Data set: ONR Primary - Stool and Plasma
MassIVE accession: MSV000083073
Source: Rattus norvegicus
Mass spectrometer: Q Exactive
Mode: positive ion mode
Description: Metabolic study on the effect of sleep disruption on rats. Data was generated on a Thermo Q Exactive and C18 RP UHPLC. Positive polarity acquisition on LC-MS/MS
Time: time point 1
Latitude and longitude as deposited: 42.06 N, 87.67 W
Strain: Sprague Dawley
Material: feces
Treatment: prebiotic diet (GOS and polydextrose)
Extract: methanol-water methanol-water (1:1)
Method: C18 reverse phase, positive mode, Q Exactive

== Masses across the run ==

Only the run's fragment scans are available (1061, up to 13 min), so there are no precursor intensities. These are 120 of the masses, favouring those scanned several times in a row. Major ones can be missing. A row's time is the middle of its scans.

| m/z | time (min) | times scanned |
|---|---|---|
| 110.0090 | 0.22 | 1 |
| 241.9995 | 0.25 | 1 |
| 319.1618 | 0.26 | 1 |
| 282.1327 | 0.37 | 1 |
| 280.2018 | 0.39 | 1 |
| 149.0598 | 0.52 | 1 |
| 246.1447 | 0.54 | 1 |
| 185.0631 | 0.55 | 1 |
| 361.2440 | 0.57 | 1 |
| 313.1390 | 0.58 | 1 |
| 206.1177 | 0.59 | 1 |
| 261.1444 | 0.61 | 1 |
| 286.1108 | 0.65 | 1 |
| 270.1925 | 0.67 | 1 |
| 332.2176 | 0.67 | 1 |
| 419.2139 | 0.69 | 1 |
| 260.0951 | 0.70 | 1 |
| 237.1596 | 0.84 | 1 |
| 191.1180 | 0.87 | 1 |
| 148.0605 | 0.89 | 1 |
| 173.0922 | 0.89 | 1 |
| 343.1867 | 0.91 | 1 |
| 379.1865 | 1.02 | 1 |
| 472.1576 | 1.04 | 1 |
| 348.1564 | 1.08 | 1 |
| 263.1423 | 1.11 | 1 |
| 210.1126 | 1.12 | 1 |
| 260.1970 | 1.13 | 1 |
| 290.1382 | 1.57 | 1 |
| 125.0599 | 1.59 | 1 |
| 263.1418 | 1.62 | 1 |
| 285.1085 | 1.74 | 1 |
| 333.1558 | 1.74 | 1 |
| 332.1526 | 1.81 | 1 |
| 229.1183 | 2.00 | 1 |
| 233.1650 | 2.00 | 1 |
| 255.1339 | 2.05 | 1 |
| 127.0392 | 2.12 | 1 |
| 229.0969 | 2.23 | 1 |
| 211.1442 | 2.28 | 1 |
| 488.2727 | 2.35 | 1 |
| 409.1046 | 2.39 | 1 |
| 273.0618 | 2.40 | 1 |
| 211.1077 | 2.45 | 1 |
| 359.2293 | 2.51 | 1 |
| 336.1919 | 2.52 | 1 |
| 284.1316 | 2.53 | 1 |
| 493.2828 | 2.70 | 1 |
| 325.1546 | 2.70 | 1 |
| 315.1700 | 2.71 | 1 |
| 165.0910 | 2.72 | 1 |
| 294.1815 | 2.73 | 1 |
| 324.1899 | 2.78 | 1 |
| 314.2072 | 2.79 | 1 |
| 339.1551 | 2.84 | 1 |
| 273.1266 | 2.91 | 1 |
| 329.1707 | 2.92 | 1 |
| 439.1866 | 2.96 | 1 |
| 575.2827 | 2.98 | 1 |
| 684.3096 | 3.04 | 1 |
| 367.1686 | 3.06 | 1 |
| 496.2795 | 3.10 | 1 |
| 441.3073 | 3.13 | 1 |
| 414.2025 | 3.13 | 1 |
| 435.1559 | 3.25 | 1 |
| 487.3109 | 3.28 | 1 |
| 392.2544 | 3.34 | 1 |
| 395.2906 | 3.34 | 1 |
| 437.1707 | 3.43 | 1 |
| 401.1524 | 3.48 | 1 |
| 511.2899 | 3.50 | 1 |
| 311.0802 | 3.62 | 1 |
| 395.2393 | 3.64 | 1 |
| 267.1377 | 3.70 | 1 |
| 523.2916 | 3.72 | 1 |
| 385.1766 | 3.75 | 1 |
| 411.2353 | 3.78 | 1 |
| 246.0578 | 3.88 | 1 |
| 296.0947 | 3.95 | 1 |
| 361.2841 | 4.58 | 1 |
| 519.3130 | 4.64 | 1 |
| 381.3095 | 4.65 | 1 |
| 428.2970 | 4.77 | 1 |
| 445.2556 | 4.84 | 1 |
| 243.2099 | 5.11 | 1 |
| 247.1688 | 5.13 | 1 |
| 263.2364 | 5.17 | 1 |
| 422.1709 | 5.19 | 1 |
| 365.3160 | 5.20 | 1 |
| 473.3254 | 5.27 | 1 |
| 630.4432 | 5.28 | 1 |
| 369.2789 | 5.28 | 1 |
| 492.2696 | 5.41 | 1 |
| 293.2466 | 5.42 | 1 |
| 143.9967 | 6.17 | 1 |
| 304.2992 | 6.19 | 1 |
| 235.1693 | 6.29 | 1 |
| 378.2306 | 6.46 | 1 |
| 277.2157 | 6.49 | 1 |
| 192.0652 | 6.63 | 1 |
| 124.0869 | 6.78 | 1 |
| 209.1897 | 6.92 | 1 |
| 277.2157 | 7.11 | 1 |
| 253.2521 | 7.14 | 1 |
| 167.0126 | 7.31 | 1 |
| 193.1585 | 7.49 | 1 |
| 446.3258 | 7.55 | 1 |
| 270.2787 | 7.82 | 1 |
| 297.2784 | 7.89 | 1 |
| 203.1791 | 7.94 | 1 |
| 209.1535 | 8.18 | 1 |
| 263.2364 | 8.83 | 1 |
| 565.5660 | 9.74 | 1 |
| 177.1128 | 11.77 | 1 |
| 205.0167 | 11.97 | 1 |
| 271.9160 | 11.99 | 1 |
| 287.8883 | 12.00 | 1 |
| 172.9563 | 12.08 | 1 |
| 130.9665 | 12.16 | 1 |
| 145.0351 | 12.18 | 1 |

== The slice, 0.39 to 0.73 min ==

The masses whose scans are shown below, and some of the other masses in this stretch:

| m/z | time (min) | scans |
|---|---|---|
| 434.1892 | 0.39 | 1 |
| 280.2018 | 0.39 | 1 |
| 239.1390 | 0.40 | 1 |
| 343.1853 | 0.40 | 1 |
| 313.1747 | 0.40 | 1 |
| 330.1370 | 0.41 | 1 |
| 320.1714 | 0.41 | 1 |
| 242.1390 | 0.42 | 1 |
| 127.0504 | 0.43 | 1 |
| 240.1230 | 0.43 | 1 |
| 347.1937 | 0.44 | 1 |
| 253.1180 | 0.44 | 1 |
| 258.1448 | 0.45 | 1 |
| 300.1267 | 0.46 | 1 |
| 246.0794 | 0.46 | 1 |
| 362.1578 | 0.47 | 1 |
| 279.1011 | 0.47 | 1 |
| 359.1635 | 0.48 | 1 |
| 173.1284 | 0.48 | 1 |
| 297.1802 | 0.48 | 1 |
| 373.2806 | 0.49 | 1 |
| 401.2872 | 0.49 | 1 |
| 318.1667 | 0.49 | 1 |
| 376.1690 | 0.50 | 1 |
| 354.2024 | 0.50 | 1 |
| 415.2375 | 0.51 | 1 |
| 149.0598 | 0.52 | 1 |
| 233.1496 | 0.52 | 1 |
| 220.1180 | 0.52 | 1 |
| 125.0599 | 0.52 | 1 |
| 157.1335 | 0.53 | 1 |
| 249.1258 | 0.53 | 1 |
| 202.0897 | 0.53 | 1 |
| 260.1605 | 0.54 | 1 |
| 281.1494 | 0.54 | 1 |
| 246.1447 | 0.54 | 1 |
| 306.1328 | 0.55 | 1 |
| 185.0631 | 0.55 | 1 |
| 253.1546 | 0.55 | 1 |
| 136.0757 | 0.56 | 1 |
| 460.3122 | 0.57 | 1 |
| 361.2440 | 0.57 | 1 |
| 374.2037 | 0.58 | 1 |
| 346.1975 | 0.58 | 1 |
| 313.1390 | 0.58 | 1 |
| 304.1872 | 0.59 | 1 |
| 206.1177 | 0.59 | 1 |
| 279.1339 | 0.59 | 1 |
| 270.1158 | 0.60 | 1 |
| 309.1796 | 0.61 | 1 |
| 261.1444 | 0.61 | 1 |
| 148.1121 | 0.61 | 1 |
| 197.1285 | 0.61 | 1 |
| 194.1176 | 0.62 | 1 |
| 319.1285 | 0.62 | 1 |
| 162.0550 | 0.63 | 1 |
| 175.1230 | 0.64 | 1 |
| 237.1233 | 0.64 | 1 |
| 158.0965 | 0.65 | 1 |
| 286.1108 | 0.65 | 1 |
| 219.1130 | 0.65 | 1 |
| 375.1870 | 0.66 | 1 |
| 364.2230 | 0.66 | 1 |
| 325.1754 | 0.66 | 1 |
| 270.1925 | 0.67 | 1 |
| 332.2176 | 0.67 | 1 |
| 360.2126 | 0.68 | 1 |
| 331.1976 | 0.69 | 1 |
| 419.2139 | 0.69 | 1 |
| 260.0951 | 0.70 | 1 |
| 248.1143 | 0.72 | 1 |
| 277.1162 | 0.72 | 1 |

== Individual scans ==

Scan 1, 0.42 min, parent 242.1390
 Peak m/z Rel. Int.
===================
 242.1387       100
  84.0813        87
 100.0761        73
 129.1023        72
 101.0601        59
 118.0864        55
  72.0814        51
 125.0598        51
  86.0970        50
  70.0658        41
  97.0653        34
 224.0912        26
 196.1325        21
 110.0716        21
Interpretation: Ion C12H20NO4+, likely [M+H]+ of C12H19NO4; structure open.
Peaks:
- 70.0658 = C4H8N+
- 72.0814 = C4H10N+
- 84.0813 = C5H10N+
- 86.0970 = C5H12N+
- 97.0653 = C6H9O+
- 100.0761 = C5H10NO+
- 101.0601 = C5H9O2+
- 118.0864 = C5H12NO2+
- 125.0598 = C7H9O2+
- 242.1387 = C12H20NO4+ precursor

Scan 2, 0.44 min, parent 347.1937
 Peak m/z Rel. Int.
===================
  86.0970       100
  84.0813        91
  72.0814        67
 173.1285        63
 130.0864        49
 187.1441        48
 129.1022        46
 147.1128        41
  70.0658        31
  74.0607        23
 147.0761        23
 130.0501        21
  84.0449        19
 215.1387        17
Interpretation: Ion C14H27N4O6+, likely [M+H]+ of C14H26N4O6; structure open.
Peaks:
- 70.0658 = C4H8N+
- 72.0814 = C4H10N+
- 74.0607 = C3H8NO+
- 84.0449 = C4H6NO+
- 84.0813 = C5H10N+
- 86.0970 = C5H12N+
- 129.1022 = C6H13N2O+
- 130.0501 = C5H8NO3+
- 130.0864 = C6H12NO2+
- 147.0761 = C5H11N2O3+
- 147.1128 = C6H15N2O2+
- 173.1285 = C8H17N2O2+
- 187.1441 = C9H19N2O2+
- 215.1387 = C10H19N2O3+

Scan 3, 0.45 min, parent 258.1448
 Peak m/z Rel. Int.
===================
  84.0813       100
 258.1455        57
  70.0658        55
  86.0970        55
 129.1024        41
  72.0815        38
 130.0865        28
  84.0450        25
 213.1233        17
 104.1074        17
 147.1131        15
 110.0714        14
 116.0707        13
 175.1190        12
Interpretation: Tentative composition C11H20N3O4+. This ion alone may not settle the call.
Peaks:
- 70.0658 = C4H8N+
- 72.0815 = C4H10N+
- 84.0450 = C4H6NO+
- 84.0813 = C5H10N+
- 86.0970 = C5H12N+
- 104.1074 = C5H14NO+
- 110.0714 = C5H8N3+
- 116.0707 = C5H10NO2+
- 129.1024 = C6H13N2O+
- 130.0865 = C6H12NO2+
- 147.1131 = C6H15N2O2+
- 213.1233 = C10H17N2O3+ (loss of CH3NO)
- 258.1455 = C11H20N3O4+ precursor

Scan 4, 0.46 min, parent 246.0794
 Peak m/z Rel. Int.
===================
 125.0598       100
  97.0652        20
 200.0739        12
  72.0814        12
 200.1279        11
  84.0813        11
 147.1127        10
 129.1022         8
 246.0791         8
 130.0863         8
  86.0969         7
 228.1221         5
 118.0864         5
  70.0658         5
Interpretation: Ion C10H16NO4S+, likely [M+H]+ of C10H15NO4S; structure open.
Peaks:
- 70.0658 = C4H8N+
- 72.0814 = C4H10N+
- 84.0813 = C5H10N+
- 86.0969 = C5H12N+
- 97.0652 = C6H9O+
- 118.0864 = C5H12NO2+
- 125.0598 = C7H9O2+
- 130.0863 = C6H12NO2+
- 200.0739 = C9H14NO2S+ (loss of CH2O2)
- 246.0791 = C10H16NO4S+ precursor

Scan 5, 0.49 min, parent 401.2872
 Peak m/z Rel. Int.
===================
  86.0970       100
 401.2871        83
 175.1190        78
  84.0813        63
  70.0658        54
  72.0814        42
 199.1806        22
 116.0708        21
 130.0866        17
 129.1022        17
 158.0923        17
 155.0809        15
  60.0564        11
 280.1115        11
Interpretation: Formula C18H36N6O4, ion [M+H]+. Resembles leucylisoleucylarginine (CCC(C)C(NC(=O)C(N)CC(C)C)C(=O)NC(CCCN=C(N)N)C(=O)O) but not peak for peak; possibly an isomer.
Peaks:
- 70.0658 = C4H8N+
- 72.0814 = C4H10N+
- 84.0813 = C5H10N+
- 86.0970 = C5H12N+
- 116.0708 = C5H10NO2+
- 129.1022 = C6H13N2O+
- 130.0866 = C6H12NO2+
- 158.0923 = C6H12N3O2+
- 175.1190 = C6H15N4O2+
- 199.1806 = C11H23N2O+
- 401.2871 = C18H37N6O4+ precursor

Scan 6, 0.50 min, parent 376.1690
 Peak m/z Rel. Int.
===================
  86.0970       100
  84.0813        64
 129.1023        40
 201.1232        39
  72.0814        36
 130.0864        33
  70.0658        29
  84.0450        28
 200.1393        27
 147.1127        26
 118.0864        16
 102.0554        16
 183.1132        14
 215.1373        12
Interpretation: Tentatively Leu-Asp-Glu, CC(C)CC(N)C(=O)NC(CC(=O)O)C(=O)NC(CCC(=O)O)C(=O)O or a related isomer (C15H25N3O8, [M+H]+). Likely class: Polypeptides.
Candidates for C15H25N3O8 [M+H]+, with the chance of each:
- Leu-Asp-Glu, CC(C)CC(N)C(=O)NC(CC(=O)O)C(=O)NC(CCC(=O)O)C(=O)O (0.08)
- Leu-Glu-Asp, CC(C)CC(N)C(=O)NC(CCC(=O)O)C(=O)NC(CC(=O)O)C(=O)O (0.08)
- none of these (0.84)
Peaks:
- 70.0658 = C4H8N+
- 72.0814 = C4H10N+
- 84.0450 = C4H6NO+
- 84.0813 = C5H10N+
- 86.0970 = C5H12N+
- 102.0554 = C4H8NO2+
- 118.0864 = C5H12NO2+
- 129.1023 = C6H13N2O+
- 130.0864 = C6H12NO2+
- 147.1127 = C6H15N2O2+
- 183.1132 = C9H15N2O2+
- 200.1393 = C9H18N3O2+
- 201.1232 = C9H17N2O3+

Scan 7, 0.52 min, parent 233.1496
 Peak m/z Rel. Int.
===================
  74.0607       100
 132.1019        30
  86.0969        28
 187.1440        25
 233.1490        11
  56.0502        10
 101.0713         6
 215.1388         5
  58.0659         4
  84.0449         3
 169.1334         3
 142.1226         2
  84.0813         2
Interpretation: The ion is C10H21N2O4+.
Peaks:
- 56.0502 = C3H6N+
- 74.0607 = C3H8NO+
- 86.0969 = C5H12N+
- 101.0713 = C4H9N2O+
- 132.1019 = C6H14NO2+
- 187.1440 = C9H19N2O2+ (loss of CH2O2)
- 215.1388 = C10H19N2O3+ (loss of H2O)
- 233.1490 = C10H21N2O4+ precursor

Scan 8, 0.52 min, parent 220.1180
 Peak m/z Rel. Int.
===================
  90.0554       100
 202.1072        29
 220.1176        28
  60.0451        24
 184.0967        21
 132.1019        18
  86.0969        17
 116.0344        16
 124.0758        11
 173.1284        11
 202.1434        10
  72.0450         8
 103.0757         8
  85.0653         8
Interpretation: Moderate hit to pantothenic acid, CC(C)(CO)C(O)C(=O)NCCC(=O)O; C9H17NO5 as [M+H]+. The formula is firmer than the structure.
Peaks:
- 72.0450 = C3H6NO+
- 85.0653 = C5H9O+
- 86.0969 = C5H12N+
- 90.0554 = C3H8NO2+
- 103.0757 = C5H11O2+
- 116.0344 = C4H6NO3+
- 124.0758 = C7H10NO+
- 184.0967 = C9H14NO3+ (loss of 2 H2O)
- 202.1072 = C9H16NO4+ (loss of H2O)
- 220.1176 = C9H18NO5+ precursor

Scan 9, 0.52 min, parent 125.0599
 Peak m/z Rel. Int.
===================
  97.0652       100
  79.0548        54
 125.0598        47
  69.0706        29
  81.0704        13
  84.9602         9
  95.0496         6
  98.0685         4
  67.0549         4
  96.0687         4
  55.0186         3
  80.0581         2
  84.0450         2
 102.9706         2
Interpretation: The ion is C7H9O2+.
Peaks:
- 67.0549 = C5H7+ (loss of C2H2O2)
- 69.0706 = C5H9+ (loss of C2O2)
- 79.0548 = C6H7+ (loss of CH2O2)
- 81.0704 = C6H9+ (loss of CO2)
- 95.0496 = C6H7O+ (loss of CH2O)
- 97.0652 = C6H9O+ (loss of CO)
- 125.0598 = C7H9O2+ precursor

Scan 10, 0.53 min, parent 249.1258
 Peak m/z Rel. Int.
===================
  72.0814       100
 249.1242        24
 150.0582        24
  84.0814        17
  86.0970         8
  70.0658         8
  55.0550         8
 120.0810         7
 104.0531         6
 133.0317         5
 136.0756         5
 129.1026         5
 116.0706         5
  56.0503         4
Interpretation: C10H20N2O3S, [M+H]+: CSCCC(NC(=O)C(N)C(C)C)C(=O)O or an isomer (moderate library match).
Peaks:
- 55.0550 = C4H7+
- 56.0503 = C3H6N+
- 70.0658 = C4H8N+
- 72.0814 = C4H10N+
- 84.0814 = C5H10N+
- 86.0970 = C5H12N+
- 104.0531 = C4H10NS+
- 133.0317 = C5H9O2S+
- 150.0582 = C5H12NO2S+ (loss of C5H9NO)
- 249.1242 = C10H21N2O3S+ precursor

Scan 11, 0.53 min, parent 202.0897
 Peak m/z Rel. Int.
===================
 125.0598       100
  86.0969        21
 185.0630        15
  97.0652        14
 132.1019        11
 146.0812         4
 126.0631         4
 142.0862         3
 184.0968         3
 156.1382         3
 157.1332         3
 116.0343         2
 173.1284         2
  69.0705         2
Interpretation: The ion is C9H16NO2S+.
Peaks:
- 86.0969 = C5H12N+
- 97.0652 = C6H9O+
- 125.0598 = C7H9O2+ (loss of C2H7NS)
- 132.1019 = C6H14NO2+ (loss of C3H2S)
- 185.0630 = C9H13O2S+ (loss of NH3)

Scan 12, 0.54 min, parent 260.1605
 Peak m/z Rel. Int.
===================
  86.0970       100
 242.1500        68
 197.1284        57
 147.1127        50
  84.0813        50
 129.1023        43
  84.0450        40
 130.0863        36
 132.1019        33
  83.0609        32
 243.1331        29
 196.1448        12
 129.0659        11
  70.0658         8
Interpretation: Ion C11H22N3O4+, likely [M+H]+ of C11H21N3O4; structure open.
Peaks:
- 70.0658 = C4H8N+
- 83.0609 = C4H7N2+
- 84.0450 = C4H6NO+
- 84.0813 = C5H10N+
- 86.0970 = C5H12N+
- 129.0659 = C5H9N2O2+
- 129.1023 = C6H13N2O+
- 130.0863 = C6H12NO2+
- 132.1019 = C6H14NO2+
- 147.1127 = C6H15N2O2+
- 196.1448 = C10H18N3O+ (loss of CH2O2 + H2O)
- 197.1284 = C10H17N2O2+ (loss of CH5NO2)
- 242.1500 = C11H20N3O3+ (loss of H2O)
- 243.1331 = C11H19N2O4+ (loss of NH3)

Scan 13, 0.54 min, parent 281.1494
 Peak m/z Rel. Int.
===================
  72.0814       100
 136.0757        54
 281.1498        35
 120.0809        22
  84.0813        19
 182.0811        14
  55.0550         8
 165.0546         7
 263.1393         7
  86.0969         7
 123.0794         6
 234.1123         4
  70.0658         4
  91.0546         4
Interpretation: Formula C14H20N2O4, ion [M+H]+. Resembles Val-Tyr (CC(C)C(N)C(=O)NC(Cc1ccc(O)cc1)C(=O)O) but not peak for peak; possibly an isomer.
Peaks:
- 55.0550 = C4H7+
- 72.0814 = C4H10N+
- 91.0546 = C7H7+
- 136.0757 = C8H10NO+
- 165.0546 = C9H9O3+
- 182.0811 = C9H12NO3+ (loss of C5H9NO)
- 281.1498 = C14H21N2O4+ precursor

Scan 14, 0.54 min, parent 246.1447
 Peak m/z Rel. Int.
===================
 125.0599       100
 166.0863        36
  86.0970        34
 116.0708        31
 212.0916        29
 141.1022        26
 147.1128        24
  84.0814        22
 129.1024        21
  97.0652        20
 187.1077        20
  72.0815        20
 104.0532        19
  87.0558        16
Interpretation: Ion C10H20N3O4+, likely [M+H]+ of C10H19N3O4; structure open. Likely class: Carboxylic acids and derivatives.
Peaks:
- 72.0815 = C4H10N+
- 84.0814 = C5H10N+
- 86.0970 = C5H12N+
- 87.0558 = C3H7N2O+
- 97.0652 = C6H9O+
- 116.0708 = C5H10NO2+
- 125.0599 = C7H9O2+
- 129.1024 = C6H13N2O+
- 141.1022 = C7H13N2O+
- 147.1128 = C6H15N2O2+ (loss of C4H5NO2)
- 166.0863 = C9H12NO2+
- 187.1077 = C8H15N2O3+ (loss of C2H5NO)

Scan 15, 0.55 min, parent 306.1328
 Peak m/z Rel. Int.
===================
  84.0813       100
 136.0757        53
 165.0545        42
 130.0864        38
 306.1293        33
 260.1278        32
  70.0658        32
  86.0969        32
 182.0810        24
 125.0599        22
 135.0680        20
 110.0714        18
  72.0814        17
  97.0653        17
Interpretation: Tentative composition C16H20NO5+.
Peaks:
- 70.0658 = C4H8N+
- 72.0814 = C4H10N+
- 84.0813 = C5H10N+
- 86.0969 = C5H12N+
- 97.0653 = C6H9O+
- 125.0599 = C7H9O2+
- 130.0864 = C6H12NO2+
- 135.0680 = C8H9NO+•
- 136.0757 = C8H10NO+
- 165.0545 = C9H9O3+
- 182.0810 = C9H12NO3+
- 260.1278 = C15H18NO3+ (loss of CH2O2)

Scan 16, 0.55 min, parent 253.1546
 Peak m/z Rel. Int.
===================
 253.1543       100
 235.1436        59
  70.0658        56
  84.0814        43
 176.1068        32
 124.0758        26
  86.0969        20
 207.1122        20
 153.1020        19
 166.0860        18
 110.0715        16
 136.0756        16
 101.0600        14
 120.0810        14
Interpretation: Tentative composition C13H21N2O3+.
Candidates for C13H20N2O3 [M+H]+, with the chance of each:
- NCCCCNC(Cc1ccc(O)cc1)C(=O)O (0.19)
- none of these (0.81)
Peaks:
- 70.0658 = C4H8N+
- 84.0814 = C5H10N+
- 86.0969 = C5H12N+
- 101.0600 = C5H9O2+
- 120.0810 = C8H10N+
- 124.0758 = C7H10NO+
- 136.0756 = C8H10NO+
- 153.1020 = C8H13N2O+
- 166.0860 = C9H12NO2+ (loss of C4H9NO)
- 176.1068 = C11H14NO+ (loss of C2H7NO2)
- 207.1122 = C11H15N2O2+ (loss of C2H6O)
- 235.1436 = C13H19N2O2+ (loss of H2O)
- 253.1543 = C13H21N2O3+ precursor

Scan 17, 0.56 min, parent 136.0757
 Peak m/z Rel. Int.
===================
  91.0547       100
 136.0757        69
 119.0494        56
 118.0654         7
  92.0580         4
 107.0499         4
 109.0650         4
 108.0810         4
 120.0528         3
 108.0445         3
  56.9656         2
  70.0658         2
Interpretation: The ion is C8H10NO+.
Peaks:
- 91.0547 = C7H7+ (loss of CH3NO)
- 107.0499 = C7H7O+ (loss of CH3N)
- 109.0650 = C7H9O+ (loss of HCN)
- 118.0654 = C8H8N+ (loss of H2O)
- 119.0494 = C8H7O+ (loss of NH3)
- 136.0757 = C8H10NO+ precursor

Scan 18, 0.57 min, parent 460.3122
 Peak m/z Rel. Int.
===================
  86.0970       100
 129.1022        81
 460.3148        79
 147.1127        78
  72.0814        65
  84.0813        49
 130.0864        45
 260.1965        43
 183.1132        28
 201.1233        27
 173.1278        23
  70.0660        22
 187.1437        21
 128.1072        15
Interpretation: Ion C21H42N5O6+, likely [M+H]+ of C21H41N5O6; structure open.
Candidates for C21H41N5O6 [M+H]+, with the chance of each:
- CC(C)CC(N)C(=O)NC(C(=O)NC(C(=O)NC(CCCCN)C(=O)O)C(C)C)C(C)O (in silico) (0.06)
- CC(C)CC(NC(=O)C(NC(=O)C(N)C(C)C)C(C)O)C(=O)NC(CCCCN)C(=O)O (in silico) (0.04)
- none of these (0.90)
Peaks:
- 70.0660 = C4H8N+
- 72.0814 = C4H10N+
- 84.0813 = C5H10N+
- 86.0970 = C5H12N+
- 128.1072 = C7H14NO+
- 129.1022 = C6H13N2O+
- 130.0864 = C6H12NO2+
- 147.1127 = C6H15N2O2+
- 183.1132 = C9H15N2O2+
- 187.1437 = C9H19N2O2+
- 201.1233 = C9H17N2O3+
- 260.1965 = C12H26N3O3+
- 460.3148 = C21H42N5O6+ precursor

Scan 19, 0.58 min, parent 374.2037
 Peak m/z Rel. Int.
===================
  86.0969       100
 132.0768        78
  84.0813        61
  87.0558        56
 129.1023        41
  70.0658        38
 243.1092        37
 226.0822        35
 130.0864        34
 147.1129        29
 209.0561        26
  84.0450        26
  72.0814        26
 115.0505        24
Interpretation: Ion C15H28N5O6+, likely [M+H]+ of C15H27N5O6; structure open.
Candidates for C15H27N5O6 [M+H]+, with the chance of each:
- Asn-Gln-Ile, CCC(C)C(NC(=O)C(CCC(N)=O)NC(=O)C(N)CC(N)=O)C(=O)O (0.09)
- Asn-Gln-Leu, CC(C)CC(NC(=O)C(CCC(N)=O)NC(=O)C(N)CC(N)=O)C(=O)O (0.07)
- none of these (0.84)
Peaks:
- 70.0658 = C4H8N+
- 72.0814 = C4H10N+
- 84.0450 = C4H6NO+
- 84.0813 = C5H10N+
- 86.0969 = C5H12N+
- 87.0558 = C3H7N2O+
- 115.0505 = C4H7N2O2+
- 129.1023 = C6H13N2O+
- 130.0864 = C6H12NO2+
- 132.0768 = C4H10N3O2+
- 147.1129 = C6H15N2O2+
- 226.0822 = C9H12N3O4+
- 243.1092 = C9H15N4O4+

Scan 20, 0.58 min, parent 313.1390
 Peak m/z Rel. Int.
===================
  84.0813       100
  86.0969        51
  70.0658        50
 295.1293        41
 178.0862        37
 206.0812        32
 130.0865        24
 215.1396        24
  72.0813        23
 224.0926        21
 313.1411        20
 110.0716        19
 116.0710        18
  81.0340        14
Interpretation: Tentative composition C14H21N2O6+.
Peaks:
- 70.0658 = C4H8N+
- 72.0813 = C4H10N+
- 81.0340 = C5H5O+
- 84.0813 = C5H10N+
- 86.0969 = C5H12N+
- 116.0710 = C5H10NO2+
- 130.0865 = C6H12NO2+
- 178.0862 = C10H12NO2+
- 206.0812 = C11H12NO3+
- 215.1396 = C10H19N2O3+ (loss of C4H2O3)
- 224.0926 = C11H14NO4+ (loss of C3H7NO2)
- 295.1293 = C14H19N2O5+ (loss of H2O)
- 313.1411 = C14H21N2O6+ precursor

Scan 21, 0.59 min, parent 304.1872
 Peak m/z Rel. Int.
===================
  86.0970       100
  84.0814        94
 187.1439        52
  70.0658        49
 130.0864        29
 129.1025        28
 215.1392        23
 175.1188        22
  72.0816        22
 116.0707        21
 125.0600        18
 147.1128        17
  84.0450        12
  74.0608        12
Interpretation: Ion C13H26N3O5+, likely [M+H]+ of C13H25N3O5; structure open. This scan alone may not settle the call.
Candidates for C13H25N3O5 [M+H]+, with the chance of each:
- Ile-Thr-Ala, CCC(C)C(N)C(=O)NC(C(=O)NC(C)C(=O)O)C(C)O (0.32)
- Leu-Thr-Ala, CC(C)CC(N)C(=O)NC(C(=O)NC(C)C(=O)O)C(C)O (0.04)
- none of these (0.64)
Peaks:
- 70.0658 = C4H8N+
- 72.0816 = C4H10N+
- 74.0608 = C3H8NO+
- 84.0450 = C4H6NO+
- 84.0814 = C5H10N+
- 86.0970 = C5H12N+
- 116.0707 = C5H10NO2+
- 125.0600 = C7H9O2+
- 129.1025 = C6H13N2O+
- 130.0864 = C6H12NO2+
- 147.1128 = C6H15N2O2+
- 187.1439 = C9H19N2O2+
- 215.1392 = C10H19N2O3+ (loss of C3H7NO2)

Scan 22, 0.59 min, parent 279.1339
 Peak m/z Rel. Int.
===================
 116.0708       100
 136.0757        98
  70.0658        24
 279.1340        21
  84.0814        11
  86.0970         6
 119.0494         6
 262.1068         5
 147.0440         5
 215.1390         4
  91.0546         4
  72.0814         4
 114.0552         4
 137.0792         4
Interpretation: tyrosyl-proline, C14H18N2O4, [M+H]+, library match (level 2). SMILES NC(Cc1ccc(O)cc1)C(=O)N1CCCC1C(=O)O.
Peaks:
- 70.0658 = C4H8N+ pyrrolinium (proline/pyrrolidine immonium)
- 72.0814 = C4H10N+
- 84.0814 = C5H10N+
- 86.0970 = C5H12N+
- 91.0546 = C7H7+ benzyl/tropylium
- 114.0552 = C5H8NO2+
- 116.0708 = C5H10NO2+
- 119.0494 = C8H7O+
- 136.0757 = C8H10NO+ tyrosine immonium
- 147.0440 = C9H7O2+
- 262.1068 = C14H16NO4+ (loss of NH3)
- 279.1340 = C14H19N2O4+ precursor

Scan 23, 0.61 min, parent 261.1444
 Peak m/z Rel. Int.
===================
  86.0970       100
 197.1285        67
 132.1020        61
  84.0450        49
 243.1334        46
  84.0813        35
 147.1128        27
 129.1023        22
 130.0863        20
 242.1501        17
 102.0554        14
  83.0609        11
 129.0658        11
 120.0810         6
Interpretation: Ion C11H21N2O5+, likely [M+H]+ of C11H20N2O5; structure open. Likely class: Carboxylic acids and derivatives.
Candidates for C11H20N2O5 [M+H]+, with the chance of each:
- Glu-Leu, CC(C)CC(NC(=O)C(N)CCC(=O)O)C(=O)O (0.19)
- glutamylisoleucine, CCC(C)C(NC(=O)C(N)CCC(=O)O)C(=O)O (0.10)
- none of these (0.71)
Peaks:
- 83.0609 = C4H7N2+
- 84.0450 = C4H6NO+
- 84.0813 = C5H10N+
- 86.0970 = C5H12N+
- 102.0554 = C4H8NO2+
- 120.0810 = C8H10N+
- 129.0658 = C5H9N2O2+
- 129.1023 = C6H13N2O+
- 130.0863 = C6H12NO2+
- 132.1020 = C6H14NO2+
- 147.1128 = C6H15N2O2+
- 197.1285 = C10H17N2O2+ (loss of CH2O2 + H2O)
- 243.1334 = C11H19N2O4+ (loss of H2O)

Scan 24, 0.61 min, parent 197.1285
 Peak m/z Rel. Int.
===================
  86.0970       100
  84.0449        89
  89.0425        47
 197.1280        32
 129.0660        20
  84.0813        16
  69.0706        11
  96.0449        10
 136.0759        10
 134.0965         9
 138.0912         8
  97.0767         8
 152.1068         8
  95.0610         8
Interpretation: The ion is C10H17N2O2+.
Peaks:
- 69.0706 = C5H9+
- 84.0449 = C4H6NO+
- 84.0813 = C5H10N+
- 86.0970 = C5H12N+
- 95.0610 = C5H7N2+
- 96.0449 = C5H6NO+
- 97.0767 = C5H9N2+
- 129.0660 = C5H9N2O2+ (loss of C5H8)
- 134.0965 = C9H12N+ (loss of CH5NO2)
- 136.0759 = C8H10NO+ (loss of C2H7NO)
- 138.0912 = C8H12NO+ (loss of C2H5NO)
- 152.1068 = C9H14NO+ (loss of CH3NO)
- 197.1280 = C10H17N2O2+ precursor

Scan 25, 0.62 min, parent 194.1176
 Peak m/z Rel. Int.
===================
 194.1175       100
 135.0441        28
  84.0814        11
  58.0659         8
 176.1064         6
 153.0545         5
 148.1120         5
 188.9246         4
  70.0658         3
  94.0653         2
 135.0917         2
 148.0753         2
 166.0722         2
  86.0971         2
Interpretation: Ion C11H16NO2+, likely [M+H]+ of C11H15NO2; structure open.
Peaks:
- 58.0659 = C3H8N+
- 70.0658 = C4H8N+
- 84.0814 = C5H10N+
- 86.0971 = C5H12N+
- 94.0653 = C6H8N+
- 135.0441 = C8H7O2+ (loss of C3H9N)
- 148.0753 = C9H10NO+ (loss of C2H6O)
- 148.1120 = C10H14N+ (loss of CH2O2)
- 176.1064 = C11H14NO+ (loss of H2O)
- 194.1175 = C11H16NO2+ precursor

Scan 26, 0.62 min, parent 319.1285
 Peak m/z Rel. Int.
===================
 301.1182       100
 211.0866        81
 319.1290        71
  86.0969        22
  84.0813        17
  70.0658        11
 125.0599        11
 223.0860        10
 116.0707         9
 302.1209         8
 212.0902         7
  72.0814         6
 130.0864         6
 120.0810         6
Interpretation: Ion C16H19N2O5+, likely [M+H]+ of C16H18N2O5; structure open.
Candidates for C16H18N2O5 [M+H]+, with the chance of each:
- 1-(9H-pyrido[3,4-b]indol-1-yl)pentane-1,2,3,4,5-pentol, OCC(O)C(O)C(O)C(O)c1nccc2c1[nH]c1ccccc12 (in silico) (0.11)
- OCc1cc2c([nH]c3ccccc32)c(C(O)C(O)C(O)CO)n1 (0.06)
- 1-(1H-perimidin-2-yl)pentane-1,2,3,4,5-pentol, OCC(O)C(O)C(O)C(O)C1=Nc2cccc3cccc(c23)N1 (0.04)
- none of these (0.79)
Peaks:
- 70.0658 = C4H8N+
- 72.0814 = C4H10N+
- 84.0813 = C5H10N+
- 86.0969 = C5H12N+
- 116.0707 = C5H10NO2+
- 120.0810 = C8H10N+
- 125.0599 = C7H9O2+
- 130.0864 = C6H12NO2+
- 211.0866 = C13H11N2O+
- 223.0860 = C14H11N2O+
- 301.1182 = C16H17N2O4+ (loss of H2O)
- 319.1290 = C16H19N2O5+ precursor

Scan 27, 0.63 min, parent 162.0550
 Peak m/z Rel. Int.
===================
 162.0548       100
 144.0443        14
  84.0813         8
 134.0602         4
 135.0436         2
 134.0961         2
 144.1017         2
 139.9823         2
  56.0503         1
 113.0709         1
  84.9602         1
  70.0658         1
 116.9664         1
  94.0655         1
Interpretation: The ion is C9H8NO2+.
Peaks:
- 134.0602 = C8H8NO+ (loss of CO)
- 135.0436 = C8H7O2+ (loss of HCN)
- 144.0443 = C9H6NO+ (loss of H2O)
- 162.0548 = C9H8NO2+ precursor

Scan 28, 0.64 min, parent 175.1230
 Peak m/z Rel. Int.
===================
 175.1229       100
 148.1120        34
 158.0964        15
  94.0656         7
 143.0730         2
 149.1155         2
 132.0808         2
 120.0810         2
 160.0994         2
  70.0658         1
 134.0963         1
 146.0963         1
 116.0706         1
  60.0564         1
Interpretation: The ion is C11H15N2+. May be an in-source fragment.
Peaks:
- 70.0658 = C4H8N+
- 94.0656 = C6H8N+ (loss of C5H7N)
- 120.0810 = C8H10N+ (loss of C3H5N)
- 132.0808 = C9H10N+ (loss of C2H5N)
- 148.1120 = C10H14N+ (loss of HCN)
- 158.0964 = C11H12N+ (loss of NH3)
- 175.1229 = C11H15N2+ precursor

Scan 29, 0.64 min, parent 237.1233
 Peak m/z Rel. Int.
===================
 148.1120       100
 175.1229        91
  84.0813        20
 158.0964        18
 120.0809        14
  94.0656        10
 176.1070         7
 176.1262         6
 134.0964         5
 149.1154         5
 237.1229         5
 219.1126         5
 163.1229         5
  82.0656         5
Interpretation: The ion is C12H17N2O3+.
Candidates for C12H18N2O4 [M+H-H2O]+, with the chance of each:
- pyrraline, NC(CCCCn1c(C=O)ccc1CO)C(=O)O (0.25)
- none of these (0.75)
Peaks:
- 82.0656 = C5H8N+
- 84.0813 = C5H10N+
- 94.0656 = C6H8N+
- 120.0809 = C8H10N+
- 134.0964 = C9H12N+
- 148.1120 = C10H14N+ (loss of C2H3NO3)
- 158.0964 = C11H12N+ (loss of CH5NO3)
- 163.1229 = C10H15N2+ (loss of C2H2O3)
- 175.1229 = C11H15N2+ (loss of CH2O3)
- 176.1070 = C11H14NO+ (loss of CH3NO2)
- 219.1126 = C12H15N2O2+ (loss of H2O)
- 237.1229 = C12H17N2O3+ precursor

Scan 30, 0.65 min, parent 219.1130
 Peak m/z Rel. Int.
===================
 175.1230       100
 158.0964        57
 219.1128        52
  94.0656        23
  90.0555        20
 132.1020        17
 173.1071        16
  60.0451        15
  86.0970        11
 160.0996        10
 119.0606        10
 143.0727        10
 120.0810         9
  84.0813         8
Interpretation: Ion C12H15N2O2+, likely [M+H]+ of C12H14N2O2; structure open.
Peaks:
- 60.0451 = C2H6NO+
- 84.0813 = C5H10N+
- 90.0555 = C3H8NO2+
- 94.0656 = C6H8N+
- 119.0606 = C7H7N2+
- 120.0810 = C8H10N+ (loss of C4H5NO2)
- 158.0964 = C11H12N+ (loss of CH3NO2)
- 173.1071 = C11H13N2+ (loss of CH2O2)
- 175.1230 = C11H15N2+ (loss of CO2)
- 219.1128 = C12H15N2O2+ precursor

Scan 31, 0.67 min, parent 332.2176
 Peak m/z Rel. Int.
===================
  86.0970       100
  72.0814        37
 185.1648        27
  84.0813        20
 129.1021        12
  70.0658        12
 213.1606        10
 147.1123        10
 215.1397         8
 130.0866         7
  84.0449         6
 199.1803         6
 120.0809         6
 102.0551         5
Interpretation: Ion C15H30N3O5+, likely [M+H]+ of C15H29N3O5; structure open.
Candidates for C15H29N3O5 [M+H]+, with the chance of each:
- Leu-Val-Thr, CC(C)CC(N)C(=O)NC(C(=O)NC(C(=O)O)C(C)O)C(C)C (0.09)
- Ile-Val-Thr, CCC(C)C(N)C(=O)NC(C(=O)NC(C(=O)O)C(C)O)C(C)C (0.03)
- none of these (0.88)
Peaks:
- 70.0658 = C4H8N+
- 72.0814 = C4H10N+
- 84.0449 = C4H6NO+
- 84.0813 = C5H10N+
- 86.0970 = C5H12N+
- 102.0551 = C4H8NO2+
- 120.0809 = C8H10N+
- 129.1021 = C6H13N2O+
- 130.0866 = C6H12NO2+
- 147.1123 = C6H15N2O2+
- 185.1648 = C10H21N2O+
- 199.1803 = C11H23N2O+
- 213.1606 = C11H21N2O2+
- 215.1397 = C10H19N2O3+

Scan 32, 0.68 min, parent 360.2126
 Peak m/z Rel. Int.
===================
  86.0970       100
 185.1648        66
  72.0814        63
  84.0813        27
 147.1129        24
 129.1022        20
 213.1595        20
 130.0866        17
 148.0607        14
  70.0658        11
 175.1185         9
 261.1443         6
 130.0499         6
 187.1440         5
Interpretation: Ion C16H30N3O6+, likely [M+H]+ of C16H29N3O6; structure open.
Candidates for C16H29N3O6 [M+H]+, with the chance of each:
- Leu-Val-Glu, CC(C)CC(N)C(=O)NC(C(=O)NC(CCC(=O)O)C(=O)O)C(C)C (0.08)
- Val-Leu-Glu, CC(C)CC(NC(=O)C(N)C(C)C)C(=O)NC(CCC(=O)O)C(=O)O (0.06)
- none of these (0.86)
Peaks:
- 70.0658 = C4H8N+
- 72.0814 = C4H10N+
- 84.0813 = C5H10N+
- 86.0970 = C5H12N+
- 129.1022 = C6H13N2O+
- 130.0499 = C5H8NO3+
- 130.0866 = C6H12NO2+
- 147.1129 = C6H15N2O2+
- 148.0607 = C5H10NO4+
- 185.1648 = C10H21N2O+
- 187.1440 = C9H19N2O2+
- 213.1595 = C11H21N2O2+
- 261.1443 = C11H21N2O5+ (loss of C5H9NO)

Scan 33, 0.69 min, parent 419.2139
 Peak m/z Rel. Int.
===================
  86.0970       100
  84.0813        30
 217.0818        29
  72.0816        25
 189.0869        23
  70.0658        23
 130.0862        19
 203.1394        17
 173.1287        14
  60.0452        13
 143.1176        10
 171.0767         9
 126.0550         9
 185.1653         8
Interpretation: Ion C17H31N4O8+, likely [M+H]+ of C17H30N4O8; structure open.
Peaks:
- 60.0452 = C2H6NO+
- 70.0658 = C4H8N+
- 72.0816 = C4H10N+
- 84.0813 = C5H10N+
- 86.0970 = C5H12N+
- 126.0550 = C6H8NO2+
- 130.0862 = C6H12NO2+
- 143.1176 = C7H15N2O+
- 171.0767 = C7H11N2O3+
- 173.1287 = C8H17N2O2+
- 185.1653 = C10H21N2O+
- 189.0869 = C7H13N2O4+
- 203.1394 = C9H19N2O3+
- 217.0818 = C8H13N2O5+

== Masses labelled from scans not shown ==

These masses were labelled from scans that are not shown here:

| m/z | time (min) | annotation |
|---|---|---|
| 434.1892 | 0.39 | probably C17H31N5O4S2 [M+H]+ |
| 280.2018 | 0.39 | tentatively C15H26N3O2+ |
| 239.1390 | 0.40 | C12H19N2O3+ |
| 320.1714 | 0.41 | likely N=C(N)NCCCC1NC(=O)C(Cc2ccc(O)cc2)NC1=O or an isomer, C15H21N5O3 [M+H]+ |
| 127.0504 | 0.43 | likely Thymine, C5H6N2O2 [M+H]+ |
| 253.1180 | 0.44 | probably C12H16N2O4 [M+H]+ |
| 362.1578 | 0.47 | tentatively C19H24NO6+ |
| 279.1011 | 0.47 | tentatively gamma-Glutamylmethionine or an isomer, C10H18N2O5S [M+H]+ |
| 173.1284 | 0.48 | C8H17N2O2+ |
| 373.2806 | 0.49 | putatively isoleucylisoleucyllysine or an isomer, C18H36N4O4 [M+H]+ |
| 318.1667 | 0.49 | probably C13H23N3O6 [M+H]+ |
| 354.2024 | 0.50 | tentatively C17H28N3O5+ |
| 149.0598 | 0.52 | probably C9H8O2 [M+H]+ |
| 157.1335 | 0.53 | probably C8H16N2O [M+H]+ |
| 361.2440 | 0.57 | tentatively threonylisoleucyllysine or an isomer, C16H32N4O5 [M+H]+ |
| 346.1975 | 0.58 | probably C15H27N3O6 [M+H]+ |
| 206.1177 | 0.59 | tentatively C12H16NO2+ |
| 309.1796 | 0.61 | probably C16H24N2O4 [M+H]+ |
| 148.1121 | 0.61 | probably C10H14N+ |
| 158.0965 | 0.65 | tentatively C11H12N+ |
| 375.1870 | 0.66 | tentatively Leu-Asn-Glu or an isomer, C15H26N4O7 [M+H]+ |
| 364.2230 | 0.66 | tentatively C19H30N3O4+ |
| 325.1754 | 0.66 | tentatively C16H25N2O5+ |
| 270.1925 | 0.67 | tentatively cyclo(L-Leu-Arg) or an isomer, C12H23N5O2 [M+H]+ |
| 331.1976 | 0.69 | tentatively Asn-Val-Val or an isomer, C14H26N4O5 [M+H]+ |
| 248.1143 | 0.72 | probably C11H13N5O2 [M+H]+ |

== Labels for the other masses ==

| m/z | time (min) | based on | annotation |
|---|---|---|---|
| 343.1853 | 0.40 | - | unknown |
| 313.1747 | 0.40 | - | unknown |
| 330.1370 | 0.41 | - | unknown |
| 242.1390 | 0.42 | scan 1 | probably C12H19NO4 [M+H]+ |
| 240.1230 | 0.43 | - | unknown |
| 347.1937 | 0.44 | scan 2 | probably C14H26N4O6 [M+H]+ |
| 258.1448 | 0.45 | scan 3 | tentatively C11H20N3O4+ |
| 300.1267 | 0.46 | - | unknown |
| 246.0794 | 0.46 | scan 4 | probably C10H15NO4S [M+H]+ |
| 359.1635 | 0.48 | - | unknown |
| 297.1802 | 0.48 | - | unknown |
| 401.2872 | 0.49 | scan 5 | tentatively leucylisoleucylarginine or an isomer, C18H36N6O4 [M+H]+ |
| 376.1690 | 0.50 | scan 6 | tentatively Leu-Asp-Glu or an isomer, C15H25N3O8 [M+H]+ |
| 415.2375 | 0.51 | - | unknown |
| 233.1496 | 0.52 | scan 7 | C10H21N2O4+ |
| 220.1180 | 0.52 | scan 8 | tentatively pantothenic acid or an isomer, C9H17NO5 [M+H]+ |
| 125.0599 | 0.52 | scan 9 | C7H9O2+ |
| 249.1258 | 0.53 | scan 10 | tentatively CSCCC(NC(=O)C(N)C(C)C)C(=O)O or an isomer, C10H20N2O3S [M+H]+ |
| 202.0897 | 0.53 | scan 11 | C9H16NO2S+ |
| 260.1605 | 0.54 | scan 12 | probably C11H21N3O4 [M+H]+ |
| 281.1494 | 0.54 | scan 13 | tentatively Val-Tyr or an isomer, C14H20N2O4 [M+H]+ |
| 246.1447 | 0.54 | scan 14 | probably C10H19N3O4 [M+H]+ |
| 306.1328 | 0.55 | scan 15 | tentatively C16H20NO5+ |
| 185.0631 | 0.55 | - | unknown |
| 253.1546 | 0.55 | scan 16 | tentatively C13H21N2O3+ |
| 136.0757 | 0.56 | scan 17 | C8H10NO+ |
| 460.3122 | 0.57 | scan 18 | probably C21H41N5O6 [M+H]+ |
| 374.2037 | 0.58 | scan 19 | probably C15H27N5O6 [M+H]+ |
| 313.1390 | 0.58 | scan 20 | tentatively C14H21N2O6+ |
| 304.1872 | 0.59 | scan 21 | probably C13H25N3O5 [M+H]+ |
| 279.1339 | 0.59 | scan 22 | putatively tyrosyl-proline, C14H18N2O4 [M+H]+ |
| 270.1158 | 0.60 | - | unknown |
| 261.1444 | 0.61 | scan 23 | probably C11H20N2O5 [M+H]+ |
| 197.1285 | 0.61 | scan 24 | C10H17N2O2+ |
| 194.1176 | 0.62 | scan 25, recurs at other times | probably C11H15NO2 [M+H]+ (perhaps background, or a peak's tail) |
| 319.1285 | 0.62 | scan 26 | probably C16H18N2O5 [M+H]+ |
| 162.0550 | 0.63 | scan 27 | C9H8NO2+ |
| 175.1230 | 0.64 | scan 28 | C11H15N2+ |
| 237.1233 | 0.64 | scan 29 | C12H17N2O3+ |
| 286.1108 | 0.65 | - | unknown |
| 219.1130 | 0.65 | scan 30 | probably C12H14N2O2 [M+H]+ |
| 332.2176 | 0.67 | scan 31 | probably C15H29N3O5 [M+H]+ |
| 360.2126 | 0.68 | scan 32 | probably C16H29N3O6 [M+H]+ |
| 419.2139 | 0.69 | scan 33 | probably C17H30N4O8 [M+H]+ |
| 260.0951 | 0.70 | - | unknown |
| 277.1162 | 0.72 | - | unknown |